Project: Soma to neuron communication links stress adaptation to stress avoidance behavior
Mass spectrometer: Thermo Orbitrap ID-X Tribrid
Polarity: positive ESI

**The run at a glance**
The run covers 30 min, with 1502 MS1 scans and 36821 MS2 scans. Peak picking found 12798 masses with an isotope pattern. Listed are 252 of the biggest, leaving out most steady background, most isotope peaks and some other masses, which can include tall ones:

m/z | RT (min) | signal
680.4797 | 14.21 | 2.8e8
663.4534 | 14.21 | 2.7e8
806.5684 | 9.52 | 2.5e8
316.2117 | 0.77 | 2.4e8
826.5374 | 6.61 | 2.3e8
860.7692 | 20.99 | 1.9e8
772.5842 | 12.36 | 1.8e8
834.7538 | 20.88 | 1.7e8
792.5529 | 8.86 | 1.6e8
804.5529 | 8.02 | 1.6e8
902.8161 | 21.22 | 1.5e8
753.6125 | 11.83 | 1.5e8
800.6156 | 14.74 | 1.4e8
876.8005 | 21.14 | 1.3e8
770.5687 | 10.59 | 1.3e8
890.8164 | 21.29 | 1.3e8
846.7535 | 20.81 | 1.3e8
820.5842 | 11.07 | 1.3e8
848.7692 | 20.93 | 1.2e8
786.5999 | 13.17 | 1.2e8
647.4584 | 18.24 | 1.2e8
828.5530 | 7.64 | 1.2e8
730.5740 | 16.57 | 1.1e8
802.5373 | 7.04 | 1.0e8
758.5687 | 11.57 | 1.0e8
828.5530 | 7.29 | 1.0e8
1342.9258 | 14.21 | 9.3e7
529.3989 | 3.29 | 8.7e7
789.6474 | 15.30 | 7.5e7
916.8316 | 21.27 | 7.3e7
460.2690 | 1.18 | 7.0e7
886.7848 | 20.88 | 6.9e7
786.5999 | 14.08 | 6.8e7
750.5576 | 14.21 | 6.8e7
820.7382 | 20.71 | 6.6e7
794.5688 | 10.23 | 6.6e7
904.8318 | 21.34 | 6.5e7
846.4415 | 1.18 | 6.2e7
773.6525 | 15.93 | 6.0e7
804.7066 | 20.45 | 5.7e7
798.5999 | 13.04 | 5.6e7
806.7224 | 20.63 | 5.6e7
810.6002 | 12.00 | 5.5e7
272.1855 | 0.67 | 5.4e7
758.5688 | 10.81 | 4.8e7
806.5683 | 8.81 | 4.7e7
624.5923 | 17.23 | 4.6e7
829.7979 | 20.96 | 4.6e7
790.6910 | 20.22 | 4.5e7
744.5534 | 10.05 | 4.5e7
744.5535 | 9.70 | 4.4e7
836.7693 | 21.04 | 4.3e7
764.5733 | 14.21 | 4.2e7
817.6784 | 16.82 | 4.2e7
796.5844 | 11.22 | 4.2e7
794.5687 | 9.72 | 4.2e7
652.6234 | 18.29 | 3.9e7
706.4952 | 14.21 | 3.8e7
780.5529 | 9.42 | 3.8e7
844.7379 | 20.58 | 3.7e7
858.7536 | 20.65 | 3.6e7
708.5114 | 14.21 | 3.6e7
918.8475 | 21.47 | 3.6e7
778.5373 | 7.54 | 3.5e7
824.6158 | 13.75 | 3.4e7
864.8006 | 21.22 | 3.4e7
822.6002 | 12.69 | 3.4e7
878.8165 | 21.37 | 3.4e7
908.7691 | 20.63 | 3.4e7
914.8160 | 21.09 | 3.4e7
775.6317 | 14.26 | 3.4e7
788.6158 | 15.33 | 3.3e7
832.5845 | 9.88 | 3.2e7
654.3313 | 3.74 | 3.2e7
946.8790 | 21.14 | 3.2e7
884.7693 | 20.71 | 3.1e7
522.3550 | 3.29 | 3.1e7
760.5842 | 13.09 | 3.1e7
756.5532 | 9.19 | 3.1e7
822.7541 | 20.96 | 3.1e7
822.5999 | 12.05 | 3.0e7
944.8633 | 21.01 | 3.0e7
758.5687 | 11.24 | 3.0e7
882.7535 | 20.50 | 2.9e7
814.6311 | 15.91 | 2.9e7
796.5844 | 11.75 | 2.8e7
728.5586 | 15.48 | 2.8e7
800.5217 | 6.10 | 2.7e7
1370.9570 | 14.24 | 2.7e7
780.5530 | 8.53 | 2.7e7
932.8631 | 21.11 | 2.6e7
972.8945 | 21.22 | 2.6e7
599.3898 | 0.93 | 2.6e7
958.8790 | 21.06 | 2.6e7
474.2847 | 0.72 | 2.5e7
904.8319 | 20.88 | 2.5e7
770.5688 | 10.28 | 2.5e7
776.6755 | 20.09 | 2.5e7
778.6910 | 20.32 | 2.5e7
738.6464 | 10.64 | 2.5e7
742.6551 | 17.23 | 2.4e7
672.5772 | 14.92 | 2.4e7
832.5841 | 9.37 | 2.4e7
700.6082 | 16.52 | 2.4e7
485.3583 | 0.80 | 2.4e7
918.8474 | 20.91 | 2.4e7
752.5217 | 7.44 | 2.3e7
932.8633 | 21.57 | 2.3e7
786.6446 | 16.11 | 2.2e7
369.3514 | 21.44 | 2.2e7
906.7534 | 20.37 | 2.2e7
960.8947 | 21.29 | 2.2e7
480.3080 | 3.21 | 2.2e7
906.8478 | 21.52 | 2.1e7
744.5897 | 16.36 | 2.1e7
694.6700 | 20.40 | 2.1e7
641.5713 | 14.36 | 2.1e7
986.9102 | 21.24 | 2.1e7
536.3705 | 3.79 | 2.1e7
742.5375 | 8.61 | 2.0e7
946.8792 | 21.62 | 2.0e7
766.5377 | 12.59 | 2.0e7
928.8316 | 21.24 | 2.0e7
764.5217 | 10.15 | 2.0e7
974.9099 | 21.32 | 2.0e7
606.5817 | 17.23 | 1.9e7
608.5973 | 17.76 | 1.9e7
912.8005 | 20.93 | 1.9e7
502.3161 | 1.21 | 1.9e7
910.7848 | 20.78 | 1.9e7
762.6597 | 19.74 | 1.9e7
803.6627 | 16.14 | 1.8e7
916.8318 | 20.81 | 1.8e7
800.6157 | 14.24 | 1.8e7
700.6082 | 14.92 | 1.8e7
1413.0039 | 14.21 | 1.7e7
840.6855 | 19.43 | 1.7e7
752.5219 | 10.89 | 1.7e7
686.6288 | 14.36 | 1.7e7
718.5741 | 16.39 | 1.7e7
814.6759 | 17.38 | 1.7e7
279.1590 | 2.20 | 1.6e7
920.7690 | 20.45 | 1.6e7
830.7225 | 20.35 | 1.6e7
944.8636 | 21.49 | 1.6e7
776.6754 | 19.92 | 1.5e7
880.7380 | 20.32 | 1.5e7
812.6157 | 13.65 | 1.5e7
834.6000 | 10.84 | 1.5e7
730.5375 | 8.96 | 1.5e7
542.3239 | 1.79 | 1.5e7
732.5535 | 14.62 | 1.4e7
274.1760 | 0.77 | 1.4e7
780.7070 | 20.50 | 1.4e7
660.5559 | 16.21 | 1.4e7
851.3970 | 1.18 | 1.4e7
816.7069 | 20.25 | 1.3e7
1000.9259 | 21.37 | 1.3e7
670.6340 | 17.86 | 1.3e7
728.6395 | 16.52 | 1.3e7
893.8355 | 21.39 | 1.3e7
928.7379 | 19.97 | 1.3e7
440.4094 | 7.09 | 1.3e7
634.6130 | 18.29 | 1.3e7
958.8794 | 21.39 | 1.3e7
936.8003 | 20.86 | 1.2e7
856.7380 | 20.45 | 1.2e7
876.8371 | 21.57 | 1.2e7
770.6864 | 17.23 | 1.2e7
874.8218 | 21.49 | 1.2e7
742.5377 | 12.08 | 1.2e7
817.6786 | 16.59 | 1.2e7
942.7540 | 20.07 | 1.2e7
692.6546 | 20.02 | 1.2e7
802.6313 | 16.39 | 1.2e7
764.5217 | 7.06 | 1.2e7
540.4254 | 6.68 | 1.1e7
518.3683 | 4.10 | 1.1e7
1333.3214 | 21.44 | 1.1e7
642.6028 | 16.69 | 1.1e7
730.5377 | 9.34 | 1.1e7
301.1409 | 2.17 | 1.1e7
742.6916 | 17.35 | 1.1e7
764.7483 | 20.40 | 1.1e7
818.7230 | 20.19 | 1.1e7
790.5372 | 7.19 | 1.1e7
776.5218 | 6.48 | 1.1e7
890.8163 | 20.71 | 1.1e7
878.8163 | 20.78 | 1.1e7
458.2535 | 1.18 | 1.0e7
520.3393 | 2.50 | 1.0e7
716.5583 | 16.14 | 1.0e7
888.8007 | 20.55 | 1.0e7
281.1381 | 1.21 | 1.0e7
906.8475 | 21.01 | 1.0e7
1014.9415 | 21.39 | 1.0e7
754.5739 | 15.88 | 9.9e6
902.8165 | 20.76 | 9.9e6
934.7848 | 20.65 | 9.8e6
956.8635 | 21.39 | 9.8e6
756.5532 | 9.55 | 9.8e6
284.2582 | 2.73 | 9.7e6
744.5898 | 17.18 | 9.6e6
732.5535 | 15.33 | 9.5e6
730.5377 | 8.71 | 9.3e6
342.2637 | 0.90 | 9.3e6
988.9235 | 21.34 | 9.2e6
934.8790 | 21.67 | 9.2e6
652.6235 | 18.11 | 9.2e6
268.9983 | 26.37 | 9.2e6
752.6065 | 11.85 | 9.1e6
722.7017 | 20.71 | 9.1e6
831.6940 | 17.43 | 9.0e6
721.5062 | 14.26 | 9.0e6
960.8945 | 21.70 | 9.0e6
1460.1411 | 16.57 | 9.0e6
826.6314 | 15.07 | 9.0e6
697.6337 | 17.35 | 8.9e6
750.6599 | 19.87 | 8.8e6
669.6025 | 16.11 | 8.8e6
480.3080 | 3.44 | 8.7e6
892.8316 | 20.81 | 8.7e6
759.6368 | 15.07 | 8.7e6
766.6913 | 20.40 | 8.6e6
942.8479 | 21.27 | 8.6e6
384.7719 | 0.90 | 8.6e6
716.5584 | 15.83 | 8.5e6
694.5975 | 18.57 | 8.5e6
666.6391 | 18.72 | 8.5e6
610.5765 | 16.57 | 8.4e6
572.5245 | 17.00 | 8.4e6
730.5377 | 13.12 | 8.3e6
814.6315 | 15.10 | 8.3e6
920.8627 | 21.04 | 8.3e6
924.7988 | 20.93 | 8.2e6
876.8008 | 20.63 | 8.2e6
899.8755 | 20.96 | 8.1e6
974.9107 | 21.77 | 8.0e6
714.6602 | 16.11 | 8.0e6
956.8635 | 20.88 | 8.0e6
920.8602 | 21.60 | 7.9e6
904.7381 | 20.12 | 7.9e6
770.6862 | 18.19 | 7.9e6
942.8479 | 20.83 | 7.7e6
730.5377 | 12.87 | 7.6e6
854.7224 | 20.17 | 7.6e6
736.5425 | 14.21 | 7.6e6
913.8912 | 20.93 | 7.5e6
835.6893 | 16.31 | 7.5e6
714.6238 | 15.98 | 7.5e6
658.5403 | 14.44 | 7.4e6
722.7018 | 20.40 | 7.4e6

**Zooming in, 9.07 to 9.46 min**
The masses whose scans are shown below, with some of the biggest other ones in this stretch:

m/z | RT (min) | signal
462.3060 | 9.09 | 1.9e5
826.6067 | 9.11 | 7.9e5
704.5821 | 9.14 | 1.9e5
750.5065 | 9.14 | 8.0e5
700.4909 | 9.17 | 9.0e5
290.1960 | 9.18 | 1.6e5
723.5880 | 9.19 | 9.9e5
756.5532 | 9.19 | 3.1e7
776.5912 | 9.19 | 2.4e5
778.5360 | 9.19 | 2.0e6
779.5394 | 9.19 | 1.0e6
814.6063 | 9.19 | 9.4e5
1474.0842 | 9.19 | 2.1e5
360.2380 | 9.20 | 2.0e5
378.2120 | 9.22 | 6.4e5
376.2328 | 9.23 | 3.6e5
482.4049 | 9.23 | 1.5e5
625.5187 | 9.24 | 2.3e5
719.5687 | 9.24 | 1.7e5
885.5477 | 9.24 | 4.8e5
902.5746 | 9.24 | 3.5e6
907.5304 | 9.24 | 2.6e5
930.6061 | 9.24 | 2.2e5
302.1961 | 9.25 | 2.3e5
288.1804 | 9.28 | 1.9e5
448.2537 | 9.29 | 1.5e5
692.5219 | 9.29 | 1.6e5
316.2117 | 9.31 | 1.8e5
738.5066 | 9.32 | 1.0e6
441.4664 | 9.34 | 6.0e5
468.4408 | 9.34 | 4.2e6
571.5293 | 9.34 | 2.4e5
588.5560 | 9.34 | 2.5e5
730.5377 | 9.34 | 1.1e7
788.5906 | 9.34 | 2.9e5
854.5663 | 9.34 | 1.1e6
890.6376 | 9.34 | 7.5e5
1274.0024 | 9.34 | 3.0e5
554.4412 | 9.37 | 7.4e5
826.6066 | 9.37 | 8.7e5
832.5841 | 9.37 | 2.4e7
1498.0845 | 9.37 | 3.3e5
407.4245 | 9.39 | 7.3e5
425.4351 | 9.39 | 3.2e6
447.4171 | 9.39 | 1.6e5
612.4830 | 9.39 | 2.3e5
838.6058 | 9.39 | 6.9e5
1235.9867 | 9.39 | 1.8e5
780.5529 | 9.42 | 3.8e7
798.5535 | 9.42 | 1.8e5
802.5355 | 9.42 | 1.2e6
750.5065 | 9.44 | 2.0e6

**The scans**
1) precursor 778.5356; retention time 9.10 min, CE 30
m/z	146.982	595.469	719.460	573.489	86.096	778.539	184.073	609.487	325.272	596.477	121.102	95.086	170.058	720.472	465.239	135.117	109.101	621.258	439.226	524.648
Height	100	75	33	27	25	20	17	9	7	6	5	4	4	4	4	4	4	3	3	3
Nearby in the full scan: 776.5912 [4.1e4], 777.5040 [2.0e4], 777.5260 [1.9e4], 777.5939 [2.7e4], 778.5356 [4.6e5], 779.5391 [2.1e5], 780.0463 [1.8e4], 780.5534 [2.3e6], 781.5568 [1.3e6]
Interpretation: Likely formula C42H78NO8P ([M+Na]+, ion C42H78NNaO8P+). Class: Glycerophospholipids. A better scan would help confirm this.
Fragment ions:
- 86.096: C5H12N+
- 95.086: C7H11+
- 109.101: C8H13+
- 121.102: C9H13+
- 135.117: C10H15+
- 146.982: C2H5NaO4P+
- 573.489: C40H63NO+•
- 596.477: C33H68NNaO4P+ (loss of C9H10O4)
- 609.487: C40H65O4+
- 719.460: C39H69NaO8P+ (loss of C3H9N)
- 778.539: C42H78NNaO8P+ precursor

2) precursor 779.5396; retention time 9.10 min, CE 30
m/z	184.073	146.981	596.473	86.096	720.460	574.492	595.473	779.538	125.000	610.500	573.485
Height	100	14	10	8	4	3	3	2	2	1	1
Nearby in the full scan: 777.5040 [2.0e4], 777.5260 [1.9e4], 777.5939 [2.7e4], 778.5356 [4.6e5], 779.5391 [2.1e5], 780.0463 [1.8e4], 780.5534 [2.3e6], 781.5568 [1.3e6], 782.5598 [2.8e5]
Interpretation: Composition C42H78NNaO8P+; not identified further. The selected precursor is its M+1 isotope peak.

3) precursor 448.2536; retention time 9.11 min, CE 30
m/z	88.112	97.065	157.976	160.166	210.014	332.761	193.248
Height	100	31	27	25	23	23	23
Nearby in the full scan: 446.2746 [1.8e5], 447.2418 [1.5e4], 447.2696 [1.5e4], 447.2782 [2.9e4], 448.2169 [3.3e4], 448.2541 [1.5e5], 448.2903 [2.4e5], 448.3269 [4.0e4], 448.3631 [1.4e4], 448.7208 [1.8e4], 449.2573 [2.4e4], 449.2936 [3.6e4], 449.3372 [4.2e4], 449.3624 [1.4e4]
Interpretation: By mass alone: 97.065 C6H9O+, 88.112 C5H14N+. The spectrum may be mixed.

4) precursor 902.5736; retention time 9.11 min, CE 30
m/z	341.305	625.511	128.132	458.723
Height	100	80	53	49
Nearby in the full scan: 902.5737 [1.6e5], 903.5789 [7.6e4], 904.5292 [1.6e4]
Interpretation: Tentatively the lipid PI 38:5 (C47H81O13P, [M+NH4]+). A better scan would help confirm this.
Fragment ions:
- 341.305: C21H41O3+

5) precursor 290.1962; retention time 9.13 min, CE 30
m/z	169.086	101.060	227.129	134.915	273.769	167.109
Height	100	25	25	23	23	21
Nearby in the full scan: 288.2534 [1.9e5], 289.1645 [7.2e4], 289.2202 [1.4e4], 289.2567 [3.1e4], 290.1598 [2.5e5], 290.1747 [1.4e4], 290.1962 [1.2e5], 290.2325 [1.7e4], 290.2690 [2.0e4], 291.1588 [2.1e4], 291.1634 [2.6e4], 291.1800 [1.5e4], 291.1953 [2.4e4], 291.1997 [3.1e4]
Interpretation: Best ion formula, uncertain: C14H28NO5+. A better scan would help confirm this. Some main peaks are unassigned, so the spectrum may be mixed. The spectrum may be mixed.

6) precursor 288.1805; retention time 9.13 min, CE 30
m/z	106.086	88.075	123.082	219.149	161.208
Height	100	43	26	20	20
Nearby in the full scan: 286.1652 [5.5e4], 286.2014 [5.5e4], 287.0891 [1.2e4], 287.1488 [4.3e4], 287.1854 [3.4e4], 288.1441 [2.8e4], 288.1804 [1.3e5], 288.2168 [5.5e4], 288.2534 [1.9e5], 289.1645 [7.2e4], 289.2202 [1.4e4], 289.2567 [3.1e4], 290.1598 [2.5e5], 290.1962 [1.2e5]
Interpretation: Best ion formula, uncertain: C14H26NO5+. The spectrum may be mixed.
Fragment ions:
- 88.075: C4H10NO+
- 106.086: C4H12NO2+ (loss of C10H14O3)

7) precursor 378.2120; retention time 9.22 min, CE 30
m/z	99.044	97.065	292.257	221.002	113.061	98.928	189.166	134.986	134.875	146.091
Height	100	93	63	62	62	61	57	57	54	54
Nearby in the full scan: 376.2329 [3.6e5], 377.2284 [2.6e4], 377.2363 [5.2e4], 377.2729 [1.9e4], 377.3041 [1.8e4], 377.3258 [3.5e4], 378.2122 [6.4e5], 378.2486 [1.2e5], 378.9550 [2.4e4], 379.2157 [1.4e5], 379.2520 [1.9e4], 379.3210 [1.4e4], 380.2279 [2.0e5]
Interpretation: Composition C17H32NO8+; not identified further. A better scan would help confirm this. Some main peaks are unassigned, so the spectrum may be mixed.

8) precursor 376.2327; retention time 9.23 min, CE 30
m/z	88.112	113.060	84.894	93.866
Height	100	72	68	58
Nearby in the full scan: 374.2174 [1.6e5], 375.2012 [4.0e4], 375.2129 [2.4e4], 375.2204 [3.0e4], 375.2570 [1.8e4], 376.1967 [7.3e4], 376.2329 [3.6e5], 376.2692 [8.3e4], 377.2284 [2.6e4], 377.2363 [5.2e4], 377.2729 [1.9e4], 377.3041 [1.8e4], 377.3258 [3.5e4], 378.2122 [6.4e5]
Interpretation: Best ion formula, uncertain: C18H34NO7+. A better scan would help confirm this.
Fragment ions:
- 88.112: C5H14N+
- 113.060: C6H9O2+

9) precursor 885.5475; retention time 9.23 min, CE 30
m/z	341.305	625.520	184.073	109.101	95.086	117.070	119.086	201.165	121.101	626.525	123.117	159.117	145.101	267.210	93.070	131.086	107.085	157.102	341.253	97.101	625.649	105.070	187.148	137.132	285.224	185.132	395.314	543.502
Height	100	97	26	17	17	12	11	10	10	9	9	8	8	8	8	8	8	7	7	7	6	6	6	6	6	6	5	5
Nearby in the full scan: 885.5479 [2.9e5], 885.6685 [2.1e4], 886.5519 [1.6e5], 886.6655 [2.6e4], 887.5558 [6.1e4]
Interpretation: Appears at about the same time as scan 4, and together they fit one molecule, C47H81O13P, as [M+NH4]+ there and [M+H]+ here. That would make the ion C47H82O13P+.
Fragment ions:
- 93.070: C7H9+
- 95.086: C7H11+
- 97.101: C7H13+
- 105.070: C8H9+
- 107.085: C8H11+
- 109.101: C8H13+
- 117.070: C9H9+
- 119.086: C9H11+
- 121.101: C9H13+
- 123.117: C9H15+
- 137.132: C10H17+
- 145.101: C11H13+
- 157.102: C12H13+
- 159.117: C12H15+
- 185.132: C14H17+
- 187.148: C14H19+
- 267.210: C20H27+
- 341.305: C21H41O3+
- 395.314: C24H43O4+
- 625.520: C41H69O4+

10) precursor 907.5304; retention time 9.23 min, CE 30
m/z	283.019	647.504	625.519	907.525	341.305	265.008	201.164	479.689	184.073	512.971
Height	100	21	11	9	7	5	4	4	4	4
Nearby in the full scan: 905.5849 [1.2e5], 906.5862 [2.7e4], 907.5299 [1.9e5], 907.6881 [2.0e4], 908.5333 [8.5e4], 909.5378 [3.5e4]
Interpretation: Elutes with scan 4, and the two masses fit one molecule, C47H81O13P, as [M+NH4]+ there and [M+Na]+ here. So this ion is probably C47H81NaO13P+.
Fragment ions:
- 265.008: C6H11NaO8P+
- 283.019: C6H13NaO9P+
- 341.305: C21H41O3+
- 625.519: C41H69O4+
- 907.525: C47H81NaO13P+ precursor

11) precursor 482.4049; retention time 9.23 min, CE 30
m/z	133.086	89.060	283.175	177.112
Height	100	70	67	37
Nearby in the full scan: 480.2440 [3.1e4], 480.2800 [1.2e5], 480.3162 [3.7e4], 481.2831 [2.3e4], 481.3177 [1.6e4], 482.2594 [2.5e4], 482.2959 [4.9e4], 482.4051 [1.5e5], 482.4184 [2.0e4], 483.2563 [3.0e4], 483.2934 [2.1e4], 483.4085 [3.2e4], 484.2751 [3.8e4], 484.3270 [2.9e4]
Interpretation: [M+NH4]+ of C25H52O7; a weak lead is CCCCCCCCCCCCCOCCOCCOCCOCCOCCOCCO or something close to it.
Ranked candidates for C25H52O7 [M+NH4]+:
- CCCCCCCCCCCCCOCCOCCOCCOCCOCCOCCO: 0.45
- not listed: 0.55
Fragment ions:
- 283.175: C12H27O7+ (loss of C13H29N)

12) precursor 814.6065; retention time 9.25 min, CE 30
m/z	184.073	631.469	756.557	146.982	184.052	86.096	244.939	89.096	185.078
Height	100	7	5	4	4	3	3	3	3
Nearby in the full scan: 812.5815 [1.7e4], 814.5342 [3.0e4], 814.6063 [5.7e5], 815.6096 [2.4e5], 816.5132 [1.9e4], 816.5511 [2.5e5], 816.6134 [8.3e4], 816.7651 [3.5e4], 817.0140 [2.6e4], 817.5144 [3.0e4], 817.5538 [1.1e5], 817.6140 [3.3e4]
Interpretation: Best ion formula, uncertain: C44H85N3O8P+. This ion alone may not settle the call.
Fragment ions:
- 184.073: C5H15NO4P+
- 631.469: C35H68O7P+ (loss of C9H17N3O)

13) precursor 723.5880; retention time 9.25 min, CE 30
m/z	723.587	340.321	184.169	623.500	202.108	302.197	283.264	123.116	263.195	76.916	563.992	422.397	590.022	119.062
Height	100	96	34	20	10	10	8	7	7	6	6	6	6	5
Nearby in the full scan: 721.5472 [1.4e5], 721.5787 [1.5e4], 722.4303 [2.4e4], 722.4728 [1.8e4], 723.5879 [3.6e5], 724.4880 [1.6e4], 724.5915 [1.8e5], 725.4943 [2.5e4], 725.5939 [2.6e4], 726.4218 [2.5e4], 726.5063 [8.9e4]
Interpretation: Best ion formula, uncertain: C42H79N2O7+.
Fragment ions:
- 123.116: C9H15+
- 184.169: C11H22NO+
- 263.195: C12H27N2O4+
- 302.197: C15H28NO5+
- 340.321: C21H42NO2+
- 723.587: C42H79N2O7+ precursor

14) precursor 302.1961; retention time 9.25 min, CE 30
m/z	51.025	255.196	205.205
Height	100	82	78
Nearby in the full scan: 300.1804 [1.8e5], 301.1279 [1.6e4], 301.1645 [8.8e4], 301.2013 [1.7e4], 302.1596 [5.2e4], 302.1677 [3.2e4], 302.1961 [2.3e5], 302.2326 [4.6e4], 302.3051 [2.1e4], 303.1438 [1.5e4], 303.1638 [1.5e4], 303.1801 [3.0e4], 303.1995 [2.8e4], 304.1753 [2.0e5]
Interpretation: Best ion formula, uncertain: C15H28NO5+. A better scan would help confirm this.

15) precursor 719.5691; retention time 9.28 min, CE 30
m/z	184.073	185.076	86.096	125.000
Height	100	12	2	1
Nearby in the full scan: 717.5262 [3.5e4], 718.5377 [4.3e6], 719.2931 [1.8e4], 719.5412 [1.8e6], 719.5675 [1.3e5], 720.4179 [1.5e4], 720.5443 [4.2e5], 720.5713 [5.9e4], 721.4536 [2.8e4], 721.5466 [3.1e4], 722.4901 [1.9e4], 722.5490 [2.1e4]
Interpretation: Likely formula C39H79N2O7P ([M+H]+, ion C39H80N2O7P+).
Fragment ions:
- 184.073: C5H15NO4P+

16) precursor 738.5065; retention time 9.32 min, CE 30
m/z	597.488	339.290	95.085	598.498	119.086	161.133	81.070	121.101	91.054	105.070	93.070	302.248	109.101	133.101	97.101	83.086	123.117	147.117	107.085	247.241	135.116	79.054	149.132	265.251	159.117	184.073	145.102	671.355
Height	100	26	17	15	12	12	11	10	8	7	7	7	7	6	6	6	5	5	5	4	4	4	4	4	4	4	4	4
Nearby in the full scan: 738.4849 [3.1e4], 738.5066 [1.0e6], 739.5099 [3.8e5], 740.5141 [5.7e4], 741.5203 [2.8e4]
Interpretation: Level 3: PE 36:5 | C41H72NO8P | [M+H]+.
Fragment ions:
- 79.054: C6H7+
- 81.070: C6H9+
- 83.086: C6H11+
- 91.054: C7H7+
- 93.070: C7H9+
- 95.085: C7H11+
- 97.101: C7H13+
- 105.070: C8H9+
- 107.085: C8H11+
- 109.101: C8H13+
- 119.086: C9H11+
- 121.101: C9H13+
- 123.117: C9H15+
- 133.101: C10H13+
- 135.116: C10H15+
- 147.117: C11H15+
- 149.132: C11H17+
- 159.117: C12H15+
- 161.133: C12H17+
- 247.241: C18H31+
- 597.488: C39H65O4+ (loss of C2H8NO4P)

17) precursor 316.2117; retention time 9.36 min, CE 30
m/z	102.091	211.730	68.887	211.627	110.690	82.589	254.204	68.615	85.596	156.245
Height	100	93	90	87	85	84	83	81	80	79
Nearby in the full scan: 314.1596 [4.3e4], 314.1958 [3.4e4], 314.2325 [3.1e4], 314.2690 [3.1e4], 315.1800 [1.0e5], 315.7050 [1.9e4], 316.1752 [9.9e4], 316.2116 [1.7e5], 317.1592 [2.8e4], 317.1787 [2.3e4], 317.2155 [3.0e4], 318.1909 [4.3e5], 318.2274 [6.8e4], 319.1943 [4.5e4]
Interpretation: Best ion formula, uncertain: C16H30NO5+. Some main peaks are unassigned, so the spectrum may be mixed.

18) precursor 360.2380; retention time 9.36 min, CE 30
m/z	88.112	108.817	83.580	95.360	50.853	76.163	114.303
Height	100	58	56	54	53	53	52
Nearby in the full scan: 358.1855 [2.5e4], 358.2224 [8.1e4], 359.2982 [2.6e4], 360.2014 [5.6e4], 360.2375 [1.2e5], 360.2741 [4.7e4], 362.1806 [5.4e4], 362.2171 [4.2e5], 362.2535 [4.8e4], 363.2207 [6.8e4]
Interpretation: Best ion formula, uncertain: C18H34NO6+. This ion alone may not settle the call. Some main peaks are unassigned, so the spectrum may be mixed.

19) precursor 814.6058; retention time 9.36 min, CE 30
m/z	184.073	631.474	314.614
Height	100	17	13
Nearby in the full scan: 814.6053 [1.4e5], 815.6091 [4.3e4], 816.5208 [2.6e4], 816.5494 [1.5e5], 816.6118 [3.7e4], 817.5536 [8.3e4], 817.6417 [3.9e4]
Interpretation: Best ion formula, uncertain: C44H85N3O8P+. This ion alone may not settle the call.
Fragment ions:
- 184.073: C5H15NO4P+

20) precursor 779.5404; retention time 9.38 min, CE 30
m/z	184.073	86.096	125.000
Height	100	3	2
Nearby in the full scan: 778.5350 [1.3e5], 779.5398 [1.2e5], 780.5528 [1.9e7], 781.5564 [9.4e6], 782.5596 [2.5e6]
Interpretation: Best ion formula, uncertain: C42H78NNaO8P+. The selected precursor is its M+1 isotope peak.

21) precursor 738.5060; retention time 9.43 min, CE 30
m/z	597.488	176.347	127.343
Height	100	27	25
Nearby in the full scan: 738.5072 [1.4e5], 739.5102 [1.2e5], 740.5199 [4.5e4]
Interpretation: Best ion formula, uncertain: C41H73NO8P+. A better scan would help confirm this.
Fragment ions:
- 597.488: C39H65O4+ (loss of C2H8NO4P)

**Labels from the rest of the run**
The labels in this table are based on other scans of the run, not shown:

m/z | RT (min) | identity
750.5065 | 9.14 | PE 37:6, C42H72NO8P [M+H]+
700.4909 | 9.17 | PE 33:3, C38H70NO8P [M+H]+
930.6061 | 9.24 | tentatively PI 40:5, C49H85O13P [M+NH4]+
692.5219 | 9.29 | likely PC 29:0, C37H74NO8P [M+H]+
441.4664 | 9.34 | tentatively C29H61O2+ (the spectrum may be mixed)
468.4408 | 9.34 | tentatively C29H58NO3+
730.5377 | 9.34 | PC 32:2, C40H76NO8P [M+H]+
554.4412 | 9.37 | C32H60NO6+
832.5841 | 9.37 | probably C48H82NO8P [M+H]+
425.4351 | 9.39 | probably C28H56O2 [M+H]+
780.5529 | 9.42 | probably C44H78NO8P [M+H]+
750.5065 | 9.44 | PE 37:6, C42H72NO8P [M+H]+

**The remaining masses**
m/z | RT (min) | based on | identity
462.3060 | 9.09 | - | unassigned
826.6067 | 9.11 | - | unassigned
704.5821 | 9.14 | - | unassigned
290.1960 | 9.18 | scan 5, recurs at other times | tentatively C14H28NO5+ (the spectrum may be mixed) (perhaps background, or a peak's tail)
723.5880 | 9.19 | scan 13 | tentatively C42H79N2O7+
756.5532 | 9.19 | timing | probably [M+H]+ of the molecule that gives 778.5360 (C42H78NO8P)
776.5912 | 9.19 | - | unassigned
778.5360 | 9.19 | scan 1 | probably C42H78NO8P [M+Na]+
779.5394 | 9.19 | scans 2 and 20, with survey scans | probably an isotope peak of 778.5360
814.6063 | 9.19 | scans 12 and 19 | tentatively C44H85N3O8P+
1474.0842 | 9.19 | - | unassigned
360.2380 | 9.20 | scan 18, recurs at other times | tentatively C18H34NO6+ (the spectrum may be mixed) (perhaps background, or a peak's tail)
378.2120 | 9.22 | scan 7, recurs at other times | probably C17H32NO8+ (the spectrum may be mixed) (perhaps background, or a peak's tail)
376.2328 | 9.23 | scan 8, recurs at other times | tentatively C18H34NO7+ (perhaps background, or a peak's tail)
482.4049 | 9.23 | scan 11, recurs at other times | tentatively CCCCCCCCCCCCCOCCOCCOCCOCCOCCOCCO or an isomer, C25H52O7 [M+NH4]+, usually a lab contaminant (perhaps background, or a peak's tail)
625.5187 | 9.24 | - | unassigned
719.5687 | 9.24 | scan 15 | probably C39H79N2O7P [M+H]+
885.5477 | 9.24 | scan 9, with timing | probably [M+H]+ of the molecule that gives 902.5746 (tentatively PI 38:5)
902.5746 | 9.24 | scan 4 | tentatively PI 38:5, C47H81O13P [M+NH4]+
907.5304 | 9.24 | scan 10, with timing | probably [M+Na]+ of the molecule that gives 902.5746 (tentatively PI 38:5)
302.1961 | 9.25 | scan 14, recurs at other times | tentatively C15H28NO5+ (perhaps background, or a peak's tail)
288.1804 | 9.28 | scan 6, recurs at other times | tentatively C14H26NO5+ (the spectrum may be mixed) (perhaps background, or a peak's tail)
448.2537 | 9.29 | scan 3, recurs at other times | unassigned (perhaps background, or a peak's tail)
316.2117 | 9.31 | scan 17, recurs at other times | tentatively C16H30NO5+ (the spectrum may be mixed) (perhaps background, or a peak's tail)
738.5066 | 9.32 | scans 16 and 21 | PE 36:5, C41H72NO8P [M+H]+
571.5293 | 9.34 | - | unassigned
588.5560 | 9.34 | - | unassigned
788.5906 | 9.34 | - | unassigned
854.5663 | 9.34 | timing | probably [M+Na]+ of the molecule that gives 832.5841 (C48H82NO8P)
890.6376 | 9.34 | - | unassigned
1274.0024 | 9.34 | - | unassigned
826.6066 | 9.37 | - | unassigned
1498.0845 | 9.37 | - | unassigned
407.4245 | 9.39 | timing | probably [M+H-H2O]+ of the molecule that gives 425.4351 (C28H56O2)
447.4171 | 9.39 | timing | probably [M+Na]+ of the molecule that gives 425.4351 (C28H56O2)
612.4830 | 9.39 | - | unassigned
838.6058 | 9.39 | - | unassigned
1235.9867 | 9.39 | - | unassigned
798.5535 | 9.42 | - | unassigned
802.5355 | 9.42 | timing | probably [M+Na]+ of the molecule that gives 780.5529 (C44H78NO8P)

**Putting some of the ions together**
- At 9.19 min, 2 masses probably come from one molecule, C42H78NO8P: 778.5360 [M+Na]+ and 756.5532 [M+H]+.
- At 9.24 min, 3 masses probably come from one molecule, tentatively PI 38:5 (C47H81O13P): 902.5746 [M+NH4]+, 885.5477 [M+H]+ and 907.5304 [M+Na]+.
- At 9.37 min, 2 masses probably come from one molecule, C48H82NO8P: 832.5841 [M+H]+ and 854.5663 [M+Na]+.
- At 9.39 min, 3 masses probably come from one molecule, C28H56O2: 425.4351 [M+H]+, 447.4171 [M+Na]+ and 407.4245 [M+H-H2O]+.
- At 9.42 min, 2 masses probably come from one molecule, C44H78NO8P: 780.5529 [M+H]+ and 802.5355 [M+Na]+.